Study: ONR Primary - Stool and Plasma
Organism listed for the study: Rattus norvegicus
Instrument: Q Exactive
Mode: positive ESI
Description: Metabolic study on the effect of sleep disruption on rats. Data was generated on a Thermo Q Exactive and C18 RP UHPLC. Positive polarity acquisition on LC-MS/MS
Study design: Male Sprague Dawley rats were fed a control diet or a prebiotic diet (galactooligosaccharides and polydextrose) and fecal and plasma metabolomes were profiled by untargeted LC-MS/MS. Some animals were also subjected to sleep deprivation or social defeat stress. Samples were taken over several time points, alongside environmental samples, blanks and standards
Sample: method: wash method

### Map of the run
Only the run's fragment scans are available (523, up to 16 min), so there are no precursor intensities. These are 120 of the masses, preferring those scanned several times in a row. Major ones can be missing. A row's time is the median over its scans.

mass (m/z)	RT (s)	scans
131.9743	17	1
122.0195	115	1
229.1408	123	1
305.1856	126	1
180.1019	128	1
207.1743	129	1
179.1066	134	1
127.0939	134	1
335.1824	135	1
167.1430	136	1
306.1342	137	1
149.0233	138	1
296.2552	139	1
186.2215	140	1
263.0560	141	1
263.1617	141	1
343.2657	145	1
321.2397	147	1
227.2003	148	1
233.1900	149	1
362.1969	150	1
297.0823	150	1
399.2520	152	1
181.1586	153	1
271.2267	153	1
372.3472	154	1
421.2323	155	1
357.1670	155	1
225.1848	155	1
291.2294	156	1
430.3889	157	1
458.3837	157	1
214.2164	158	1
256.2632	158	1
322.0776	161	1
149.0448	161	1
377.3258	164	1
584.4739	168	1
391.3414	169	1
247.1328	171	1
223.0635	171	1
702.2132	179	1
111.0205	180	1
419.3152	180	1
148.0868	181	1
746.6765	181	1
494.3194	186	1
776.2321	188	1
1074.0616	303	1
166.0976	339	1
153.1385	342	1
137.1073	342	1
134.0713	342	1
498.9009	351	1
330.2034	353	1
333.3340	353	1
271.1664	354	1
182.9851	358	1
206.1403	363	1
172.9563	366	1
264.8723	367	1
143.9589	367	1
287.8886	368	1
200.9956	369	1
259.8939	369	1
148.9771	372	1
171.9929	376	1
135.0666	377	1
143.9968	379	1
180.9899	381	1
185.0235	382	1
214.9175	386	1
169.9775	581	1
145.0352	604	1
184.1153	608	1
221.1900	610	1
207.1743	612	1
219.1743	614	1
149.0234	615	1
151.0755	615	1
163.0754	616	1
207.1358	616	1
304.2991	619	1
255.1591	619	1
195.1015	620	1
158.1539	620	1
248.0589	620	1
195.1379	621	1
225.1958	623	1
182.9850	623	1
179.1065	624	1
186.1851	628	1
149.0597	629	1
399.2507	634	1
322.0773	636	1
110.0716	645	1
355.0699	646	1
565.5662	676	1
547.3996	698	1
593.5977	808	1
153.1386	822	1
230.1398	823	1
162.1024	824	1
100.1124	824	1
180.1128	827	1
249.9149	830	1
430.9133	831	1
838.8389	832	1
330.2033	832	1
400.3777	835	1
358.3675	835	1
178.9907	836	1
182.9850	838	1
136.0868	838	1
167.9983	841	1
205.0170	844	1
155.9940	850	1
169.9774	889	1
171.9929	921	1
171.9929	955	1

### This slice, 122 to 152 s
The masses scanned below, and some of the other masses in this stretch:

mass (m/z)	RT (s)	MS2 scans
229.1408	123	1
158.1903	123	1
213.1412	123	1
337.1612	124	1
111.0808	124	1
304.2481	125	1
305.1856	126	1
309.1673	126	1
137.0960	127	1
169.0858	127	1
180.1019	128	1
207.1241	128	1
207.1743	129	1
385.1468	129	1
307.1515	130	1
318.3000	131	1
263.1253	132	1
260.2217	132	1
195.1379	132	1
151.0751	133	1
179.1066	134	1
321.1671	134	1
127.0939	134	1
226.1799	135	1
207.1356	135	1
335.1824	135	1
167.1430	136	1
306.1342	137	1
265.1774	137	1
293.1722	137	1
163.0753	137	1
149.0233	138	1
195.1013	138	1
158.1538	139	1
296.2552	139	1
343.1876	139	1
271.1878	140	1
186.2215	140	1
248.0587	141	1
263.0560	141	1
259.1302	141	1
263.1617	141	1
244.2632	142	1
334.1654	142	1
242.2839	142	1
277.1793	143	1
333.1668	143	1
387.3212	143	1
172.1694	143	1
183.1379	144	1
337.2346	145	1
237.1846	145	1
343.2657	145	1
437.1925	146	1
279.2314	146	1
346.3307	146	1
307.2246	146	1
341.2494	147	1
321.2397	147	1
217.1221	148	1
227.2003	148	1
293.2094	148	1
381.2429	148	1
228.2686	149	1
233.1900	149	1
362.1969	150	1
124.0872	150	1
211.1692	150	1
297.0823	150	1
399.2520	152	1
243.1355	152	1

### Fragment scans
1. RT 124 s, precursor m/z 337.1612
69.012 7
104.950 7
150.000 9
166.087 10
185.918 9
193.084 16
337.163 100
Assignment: Tentative composition C16H26NaO6+. A better scan would help confirm this.

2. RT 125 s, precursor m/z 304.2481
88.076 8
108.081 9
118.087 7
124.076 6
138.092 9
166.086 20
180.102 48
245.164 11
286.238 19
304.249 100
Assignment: Ion formula C16H34NO4+; adduct and structure open. A better scan would help confirm this.

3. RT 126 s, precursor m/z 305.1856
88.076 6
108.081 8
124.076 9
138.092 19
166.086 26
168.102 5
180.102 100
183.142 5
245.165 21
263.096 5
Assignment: Losses from the precursor: C2H4O2 to 245.165. By mass alone: 138.092 C8H12NO+, 124.076 C7H10NO+, 108.081 C7H10N+, 88.076 C4H10NO+.

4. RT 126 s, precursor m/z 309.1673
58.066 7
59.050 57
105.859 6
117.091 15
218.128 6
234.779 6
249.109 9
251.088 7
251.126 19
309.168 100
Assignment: By mass alone: 117.091 C6H13O2+, 59.050 C3H7O+.

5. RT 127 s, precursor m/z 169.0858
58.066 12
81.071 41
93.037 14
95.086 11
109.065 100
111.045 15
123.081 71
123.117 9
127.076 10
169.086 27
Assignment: Ion C9H13O3+, likely [M+H]+ of C9H12O3; structure open. (p = 0.93).
Fragment ions:
169.086 C9H13O3+ (precursor)
127.076 C7H11O2+
123.081 C8H11O+
111.045 C6H7O2+
109.065 C7H9O+
95.086 C7H11+
81.071 C6H9+
Possible structures for C9H12O3 [M+H]+ (probability):
3-methyl-2-(3-oxobutyl)-2H-furan-5-one, CC(=O)CCC1OC(=O)C=C1C 0.40
3,5-dimethyl-5-(2-oxopropyl)furan-2-one, CC(=O)CC1(C)C=C(C)C(=O)O1 0.10
CC(=O)CCC1=C(C)COC1=O (in silico) 0.05
not listed 0.45

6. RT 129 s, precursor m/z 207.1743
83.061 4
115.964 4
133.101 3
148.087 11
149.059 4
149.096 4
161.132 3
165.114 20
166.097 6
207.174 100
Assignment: Tentative composition C14H23O+.

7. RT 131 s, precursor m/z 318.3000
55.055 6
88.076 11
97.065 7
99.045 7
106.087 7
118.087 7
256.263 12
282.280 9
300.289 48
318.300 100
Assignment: Ion formula C18H40NO3+; adduct and structure open.

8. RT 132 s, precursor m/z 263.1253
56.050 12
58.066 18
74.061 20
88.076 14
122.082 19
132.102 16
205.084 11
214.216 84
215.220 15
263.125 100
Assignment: Ion formula C13H20NaO4+; adduct and structure open. Another ion of the same compound would help confirm this.

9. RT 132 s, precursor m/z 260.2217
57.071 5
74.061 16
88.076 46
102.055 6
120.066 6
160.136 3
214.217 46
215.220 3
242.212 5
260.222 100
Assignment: Ion C14H30NO3+, likely [M+H]+ of C14H29NO3; structure open. (p = 0.97). Likely class: Carboxylic acids and derivatives.
Fragment ions:
260.222 C14H30NO3+ (precursor)
242.212 C14H28NO2+
214.217 C13H28NO+
120.066 C4H10NO3+
102.055 C4H8NO2+
88.076 C4H10NO+
74.061 C3H8NO+
57.071 C4H9+
Possible structures for C14H29NO3 [M+H]+ (probability):
CCCCCCCCCCN(CCO)CC(=O)O (in silico) 0.07
CCCCCCCCCCNC(C(=O)O)C(C)O 0.04
not listed 0.89

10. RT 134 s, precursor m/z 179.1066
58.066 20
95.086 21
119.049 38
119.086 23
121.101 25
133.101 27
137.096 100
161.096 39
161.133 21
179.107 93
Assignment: Ion formula C11H15O2+; adduct and structure open. (p = 1.00). Likely class: Organooxygen compounds.
Fragment ions:
179.107 C11H15O2+ (precursor)
161.096 C11H13O+
137.096 C9H13O+
133.101 C10H13+
121.101 C9H13+
119.086 C9H11+
119.049 C8H7O+
95.086 C7H11+

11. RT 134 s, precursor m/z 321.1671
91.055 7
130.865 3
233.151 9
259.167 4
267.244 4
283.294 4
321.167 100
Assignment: Tentative composition C16H26NaO5+. (p = 0.87).
Fragment ions:
321.167 C16H26NaO5+ (precursor)
259.167 C15H24NaO2+
233.151 C13H22NaO2+
91.055 C7H7+

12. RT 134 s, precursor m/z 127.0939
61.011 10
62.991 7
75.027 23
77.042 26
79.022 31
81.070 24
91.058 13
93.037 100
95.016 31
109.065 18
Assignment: Not annotated.

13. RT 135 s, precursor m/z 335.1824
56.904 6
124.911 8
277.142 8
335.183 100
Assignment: Tentative composition C17H28NaO5+.

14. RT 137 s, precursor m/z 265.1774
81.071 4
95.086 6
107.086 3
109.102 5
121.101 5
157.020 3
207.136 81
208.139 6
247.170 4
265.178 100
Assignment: Tentative composition C14H26NaO3+. (p = 0.73).
Fragment ions:
265.178 C14H26NaO3+ (precursor)
207.136 C11H20NaO2+
121.101 C9H13+
109.102 C8H13+
95.086 C7H11+
81.071 C6H9+

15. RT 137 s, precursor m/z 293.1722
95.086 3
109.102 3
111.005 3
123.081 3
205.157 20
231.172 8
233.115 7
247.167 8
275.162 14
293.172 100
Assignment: Ion C15H26NaO4+, likely [M+Na]+ of C15H26O4; structure open. (p = 0.81).
Fragment ions:
293.172 C15H26NaO4+ (precursor)
275.162 C15H24NaO3+
247.167 C14H24NaO2+
233.115 C12H18NaO3+
205.157 C12H22NaO+
123.081 C8H11O+
111.005 C3H4NaO3+
109.102 C8H13+
95.086 C7H11+

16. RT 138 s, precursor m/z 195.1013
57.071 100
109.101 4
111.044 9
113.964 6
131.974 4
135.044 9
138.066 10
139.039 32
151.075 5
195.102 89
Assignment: Ion C11H15O3+, likely [M+H]+ of C11H14O3; structure open. (p = 0.92).
Fragment ions:
195.102 C11H15O3+ (precursor)
151.075 C9H11O2+
139.039 C7H7O3+
135.044 C8H7O2+
111.044 C6H7O2+
109.101 C8H13+
57.071 C4H9+

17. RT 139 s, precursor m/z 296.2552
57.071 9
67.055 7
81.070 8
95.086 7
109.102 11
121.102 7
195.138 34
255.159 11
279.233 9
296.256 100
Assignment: Tentative composition C16H35NNaO2+. Another ion of the same compound would help confirm this. (p = 0.63).
Fragment ions:
296.256 C16H35NNaO2+ (precursor)
121.102 C9H13+
109.102 C8H13+
95.086 C7H11+
81.070 C6H9+
67.055 C5H7+
57.071 C4H9+

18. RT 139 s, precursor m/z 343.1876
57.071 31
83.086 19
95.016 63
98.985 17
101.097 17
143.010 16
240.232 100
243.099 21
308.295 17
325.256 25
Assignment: Tentative composition C17H23N6O2+. This spectrum alone may not be enough to confirm it. Much of the strong signal is not assigned to this ion.

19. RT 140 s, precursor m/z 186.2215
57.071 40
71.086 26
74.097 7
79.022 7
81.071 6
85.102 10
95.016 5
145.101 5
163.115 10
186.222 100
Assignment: Tentative composition C12H28N+. This spectrum alone may not be enough to confirm it. (p = 0.80).
Fragment ions:
186.222 C12H28N+ (precursor)
85.102 C6H13+
74.097 C4H12N+
71.086 C5H11+
57.071 C4H9+

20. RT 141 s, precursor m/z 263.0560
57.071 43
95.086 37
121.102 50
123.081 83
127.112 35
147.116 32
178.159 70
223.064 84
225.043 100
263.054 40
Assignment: By mass alone: 57.071 C4H9+.

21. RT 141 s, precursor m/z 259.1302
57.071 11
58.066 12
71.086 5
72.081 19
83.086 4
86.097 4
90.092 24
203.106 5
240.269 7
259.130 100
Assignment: By mass alone: 90.092 C4H12NO+, 86.097 C5H12N+, 83.086 C6H11+, 72.081 C4H10N+, 71.086 C5H11+, 57.071 C4H9+. Possible markers: 86.097 (leucine or isoleucine immonium).

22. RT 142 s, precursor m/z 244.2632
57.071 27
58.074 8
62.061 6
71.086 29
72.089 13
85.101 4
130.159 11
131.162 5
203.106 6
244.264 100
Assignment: Tentative composition C15H34NO+. This spectrum alone may not be enough to confirm it. (p = 0.64).
Fragment ions:
244.264 C15H34NO+ (precursor)
130.159 C8H20N+
85.101 C6H13+
71.086 C5H11+
62.061 C2H8NO+
57.071 C4H9+

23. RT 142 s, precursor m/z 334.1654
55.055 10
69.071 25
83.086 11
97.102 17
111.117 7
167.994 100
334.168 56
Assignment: Ion C19H28NS2+, likely [M+H]+ of C19H27NS2; structure open. (p = 0.84). Likely class: Benzothiazoles.
Fragment ions:
334.168 C19H28NS2+ (precursor)
167.994 C7H6NS2+
111.117 C8H15+
97.102 C7H13+
83.086 C6H11+
69.071 C5H9+
55.055 C4H7+

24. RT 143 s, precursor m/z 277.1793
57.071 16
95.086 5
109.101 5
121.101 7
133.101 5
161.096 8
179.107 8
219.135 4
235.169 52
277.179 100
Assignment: Losses from the precursor: C2H2O to 235.169. Candidate ion formulas, none certain: C17H25O3+ 0.74. If C17H25O3+: assigned ions: 235.169 C15H23O2+, 179.107 C11H15O2+, 161.096 C11H13O+, 133.101 C10H13+, 121.101 C9H13+, 109.101 C8H13+, 95.086 C7H11+, 57.071 C4H9+.

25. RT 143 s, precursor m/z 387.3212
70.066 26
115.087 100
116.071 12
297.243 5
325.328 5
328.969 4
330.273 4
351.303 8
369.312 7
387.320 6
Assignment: [M+H]+ of C21H42N2O4; probably 3-hydroxyhexadecanoyl ornithine, CCCCCCCCCCCCCC(O)CC(=O)NC(CCCN)C(=O)O or a near isomer. (p = 0.71). Likely class: Carboxylic acids and derivatives.
Fragment ions:
387.320 C21H43N2O4+ (precursor)
369.312 C21H41N2O3+
351.303 C21H39N2O2+
297.243 C18H33O3+
116.071 C5H10NO2+
115.087 C5H11N2O+
70.066 C4H8N+
Possible structures for C21H42N2O4 [M+H]+ (probability):
3-hydroxyhexadecanoyl ornithine, CCCCCCCCCCCCCC(O)CC(=O)NC(CCCN)C(=O)O 0.44
not listed 0.56

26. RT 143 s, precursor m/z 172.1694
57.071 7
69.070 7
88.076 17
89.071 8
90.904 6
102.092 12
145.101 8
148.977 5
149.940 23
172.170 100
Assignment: Ion C10H22NO+, likely [M+H]+ of C10H21NO; structure open. (p = 0.95).
Fragment ions:
172.170 C10H22NO+ (precursor)
102.092 C5H12NO+
88.076 C4H10NO+
69.070 C5H9+
57.071 C4H9+
Possible structures for C10H21NO [M+H]+ (probability):
Decanamide, CCCCCCCCCC(N)=O 0.49
not listed 0.51

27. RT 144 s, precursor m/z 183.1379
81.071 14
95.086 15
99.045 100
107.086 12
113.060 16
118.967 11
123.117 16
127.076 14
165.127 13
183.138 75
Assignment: Ion C11H19O2+, likely [M+H]+ of C11H18O2; structure open. (p = 0.88).
Fragment ions:
183.138 C11H19O2+ (precursor)
165.127 C11H17O+
127.076 C7H11O2+
123.117 C9H15+
113.060 C6H9O2+
107.086 C8H11+
99.045 C5H7O2+
95.086 C7H11+
81.071 C6H9+

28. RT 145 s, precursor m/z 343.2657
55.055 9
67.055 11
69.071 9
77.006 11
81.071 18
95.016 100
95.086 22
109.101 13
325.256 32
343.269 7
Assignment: Tentative composition C20H39O2S+. (p = 0.62).
Fragment ions:
343.269 C20H39O2S+ (precursor)
109.101 C8H13+
95.086 C7H11+
95.016 C2H7O2S+
81.071 C6H9+
77.006 C2H5OS+
69.071 C5H9+
67.055 C5H7+
55.055 C4H7+
Possible structures for C20H38O2S [M+H]+ (probability):
CCCCCC=CCC=CCCCCCCCCS(=O)CCO (in silico) 0.16
not listed 0.84

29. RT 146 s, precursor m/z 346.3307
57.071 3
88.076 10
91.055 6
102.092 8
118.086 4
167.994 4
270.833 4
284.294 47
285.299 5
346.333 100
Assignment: Tentative composition C20H44NO3+. This spectrum alone may not be enough to confirm it.

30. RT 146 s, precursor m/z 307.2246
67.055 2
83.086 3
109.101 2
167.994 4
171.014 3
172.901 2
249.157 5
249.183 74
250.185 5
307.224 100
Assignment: Tentative composition C17H32NaO3+. (p = 0.58).
Fragment ions:
307.224 C17H32NaO3+ (precursor)
249.183 C14H26NaO2+

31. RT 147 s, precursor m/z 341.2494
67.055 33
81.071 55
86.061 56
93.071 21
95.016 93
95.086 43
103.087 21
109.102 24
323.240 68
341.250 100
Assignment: Losses from the precursor: H2O to 323.240. By mass alone: 109.102 C8H13+, 103.087 C4H11N2O+, 95.086 C7H11+, 93.071 C7H9+, 86.061 C4H8NO+, 81.071 C6H9+, 67.055 C5H7+.

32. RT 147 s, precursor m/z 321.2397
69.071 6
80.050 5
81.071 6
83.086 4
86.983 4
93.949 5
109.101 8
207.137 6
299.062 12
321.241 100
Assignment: Tentative composition C18H34NaO3+.

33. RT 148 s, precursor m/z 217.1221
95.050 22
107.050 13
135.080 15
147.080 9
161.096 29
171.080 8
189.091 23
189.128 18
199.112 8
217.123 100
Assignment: Ion formula C14H17O2+; adduct and structure open. (p = 0.99).
Fragment ions:
217.123 C14H17O2+ (precursor)
199.112 C14H15O+
189.128 C13H17O+
189.091 C12H13O2+
171.080 C12H11O+
161.096 C11H13O+
147.080 C10H11O+
135.080 C9H11O+
107.050 C7H7O+
95.050 C6H7O+

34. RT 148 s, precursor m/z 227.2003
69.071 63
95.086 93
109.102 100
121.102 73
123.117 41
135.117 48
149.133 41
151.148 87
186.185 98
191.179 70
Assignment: Ion C14H27O2+, likely [M+H]+ of C14H26O2; structure open. (p = 0.94).
Fragment ions:
191.179 C14H23+
151.148 C11H19+
149.133 C11H17+
123.117 C9H15+
121.102 C9H13+
109.102 C8H13+
95.086 C7H11+
69.071 C5H9+

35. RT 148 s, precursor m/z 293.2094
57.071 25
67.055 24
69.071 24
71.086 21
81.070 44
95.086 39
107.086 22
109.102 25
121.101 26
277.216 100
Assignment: Ion formula C18H29O3+; adduct and structure open. (p = 1.00).
Fragment ions:
121.101 C9H13+
109.102 C8H13+
107.086 C8H11+
95.086 C7H11+
81.070 C6H9+
71.086 C5H11+
69.071 C5H9+
67.055 C5H7+
57.071 C4H9+

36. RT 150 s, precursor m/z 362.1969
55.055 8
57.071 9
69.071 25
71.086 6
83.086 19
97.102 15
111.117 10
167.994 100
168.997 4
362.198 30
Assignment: By mass alone: 111.117 C8H15+, 97.102 C7H13+, 83.086 C6H11+, 71.086 C5H11+, 69.071 C5H9+, 57.071 C4H9+. Candidate ion formulas, none certain: C20H28NO5+ 0.43.

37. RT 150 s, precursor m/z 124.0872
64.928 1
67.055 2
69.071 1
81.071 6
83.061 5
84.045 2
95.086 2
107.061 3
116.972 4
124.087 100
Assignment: Ion formula C6H10N3+; adduct and structure open.

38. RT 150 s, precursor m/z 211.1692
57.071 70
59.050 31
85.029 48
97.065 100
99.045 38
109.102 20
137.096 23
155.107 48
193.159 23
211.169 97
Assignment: Ion C13H23O2+, likely [M+H]+ of C13H22O2; structure open. (p = 0.83). Likely class: Organooxygen compounds.
Fragment ions:
211.169 C13H23O2+ (precursor)
193.159 C13H21O+
155.107 C9H15O2+
137.096 C9H13O+
109.102 C8H13+
99.045 C5H7O2+
97.065 C6H9O+
85.029 C4H5O2+
59.050 C3H7O+
57.071 C4H9+

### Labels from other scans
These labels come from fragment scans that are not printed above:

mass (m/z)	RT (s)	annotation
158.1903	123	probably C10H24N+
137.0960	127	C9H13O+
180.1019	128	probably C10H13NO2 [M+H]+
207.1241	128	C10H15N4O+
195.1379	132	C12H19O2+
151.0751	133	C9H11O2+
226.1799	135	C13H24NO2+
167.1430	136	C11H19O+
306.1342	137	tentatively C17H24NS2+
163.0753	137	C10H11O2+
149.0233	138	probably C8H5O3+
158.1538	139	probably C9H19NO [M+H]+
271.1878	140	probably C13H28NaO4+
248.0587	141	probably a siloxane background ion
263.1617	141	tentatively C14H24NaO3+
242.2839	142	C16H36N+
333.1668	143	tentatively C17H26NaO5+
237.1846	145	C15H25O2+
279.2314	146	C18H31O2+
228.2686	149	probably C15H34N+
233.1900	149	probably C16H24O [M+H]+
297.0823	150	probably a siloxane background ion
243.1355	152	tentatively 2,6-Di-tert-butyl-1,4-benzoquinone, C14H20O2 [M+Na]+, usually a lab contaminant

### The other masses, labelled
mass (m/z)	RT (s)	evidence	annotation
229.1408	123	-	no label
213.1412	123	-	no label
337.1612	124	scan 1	tentatively C16H26NaO6+
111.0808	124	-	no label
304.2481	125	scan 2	probably C16H34NO4+
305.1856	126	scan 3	no label
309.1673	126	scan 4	no label
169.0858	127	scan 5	probably C9H12O3 [M+H]+
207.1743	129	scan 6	tentatively C14H23O+
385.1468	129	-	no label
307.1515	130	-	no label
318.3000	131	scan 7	probably C18H40NO3+
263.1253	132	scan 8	probably C13H20NaO4+
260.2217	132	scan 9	probably C14H29NO3 [M+H]+
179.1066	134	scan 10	C11H15O2+
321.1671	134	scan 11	tentatively C16H26NaO5+
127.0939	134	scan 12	no label
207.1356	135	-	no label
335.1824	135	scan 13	tentatively C17H28NaO5+
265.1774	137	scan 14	tentatively C14H26NaO3+
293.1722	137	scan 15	probably C15H26O4 [M+Na]+
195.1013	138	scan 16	probably C11H14O3 [M+H]+
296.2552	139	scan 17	tentatively C16H35NNaO2+
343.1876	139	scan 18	tentatively C17H23N6O2+ (the spectrum may be mixed)
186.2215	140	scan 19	tentatively C12H28N+
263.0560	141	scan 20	no label
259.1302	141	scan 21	no label
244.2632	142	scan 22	tentatively C15H34NO+
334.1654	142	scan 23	probably C19H27NS2 [M+H]+
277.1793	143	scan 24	no label
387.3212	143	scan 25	likely 3-hydroxyhexadecanoyl ornithine or an isomer, C21H42N2O4 [M+H]+
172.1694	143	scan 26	probably C10H21NO [M+H]+
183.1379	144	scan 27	probably C11H18O2 [M+H]+
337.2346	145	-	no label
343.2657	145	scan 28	tentatively C20H39O2S+
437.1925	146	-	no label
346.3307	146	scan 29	tentatively C20H44NO3+
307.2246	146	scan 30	tentatively C17H32NaO3+
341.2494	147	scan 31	no label
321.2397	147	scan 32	tentatively C18H34NaO3+
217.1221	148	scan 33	C14H17O2+
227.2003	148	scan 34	probably C14H26O2 [M+H]+
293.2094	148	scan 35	C18H29O3+
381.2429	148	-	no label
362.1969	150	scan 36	no label
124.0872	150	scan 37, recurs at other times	probably C6H10N3+ (perhaps background, or a peak's tail)
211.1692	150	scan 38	probably C13H22O2 [M+H]+
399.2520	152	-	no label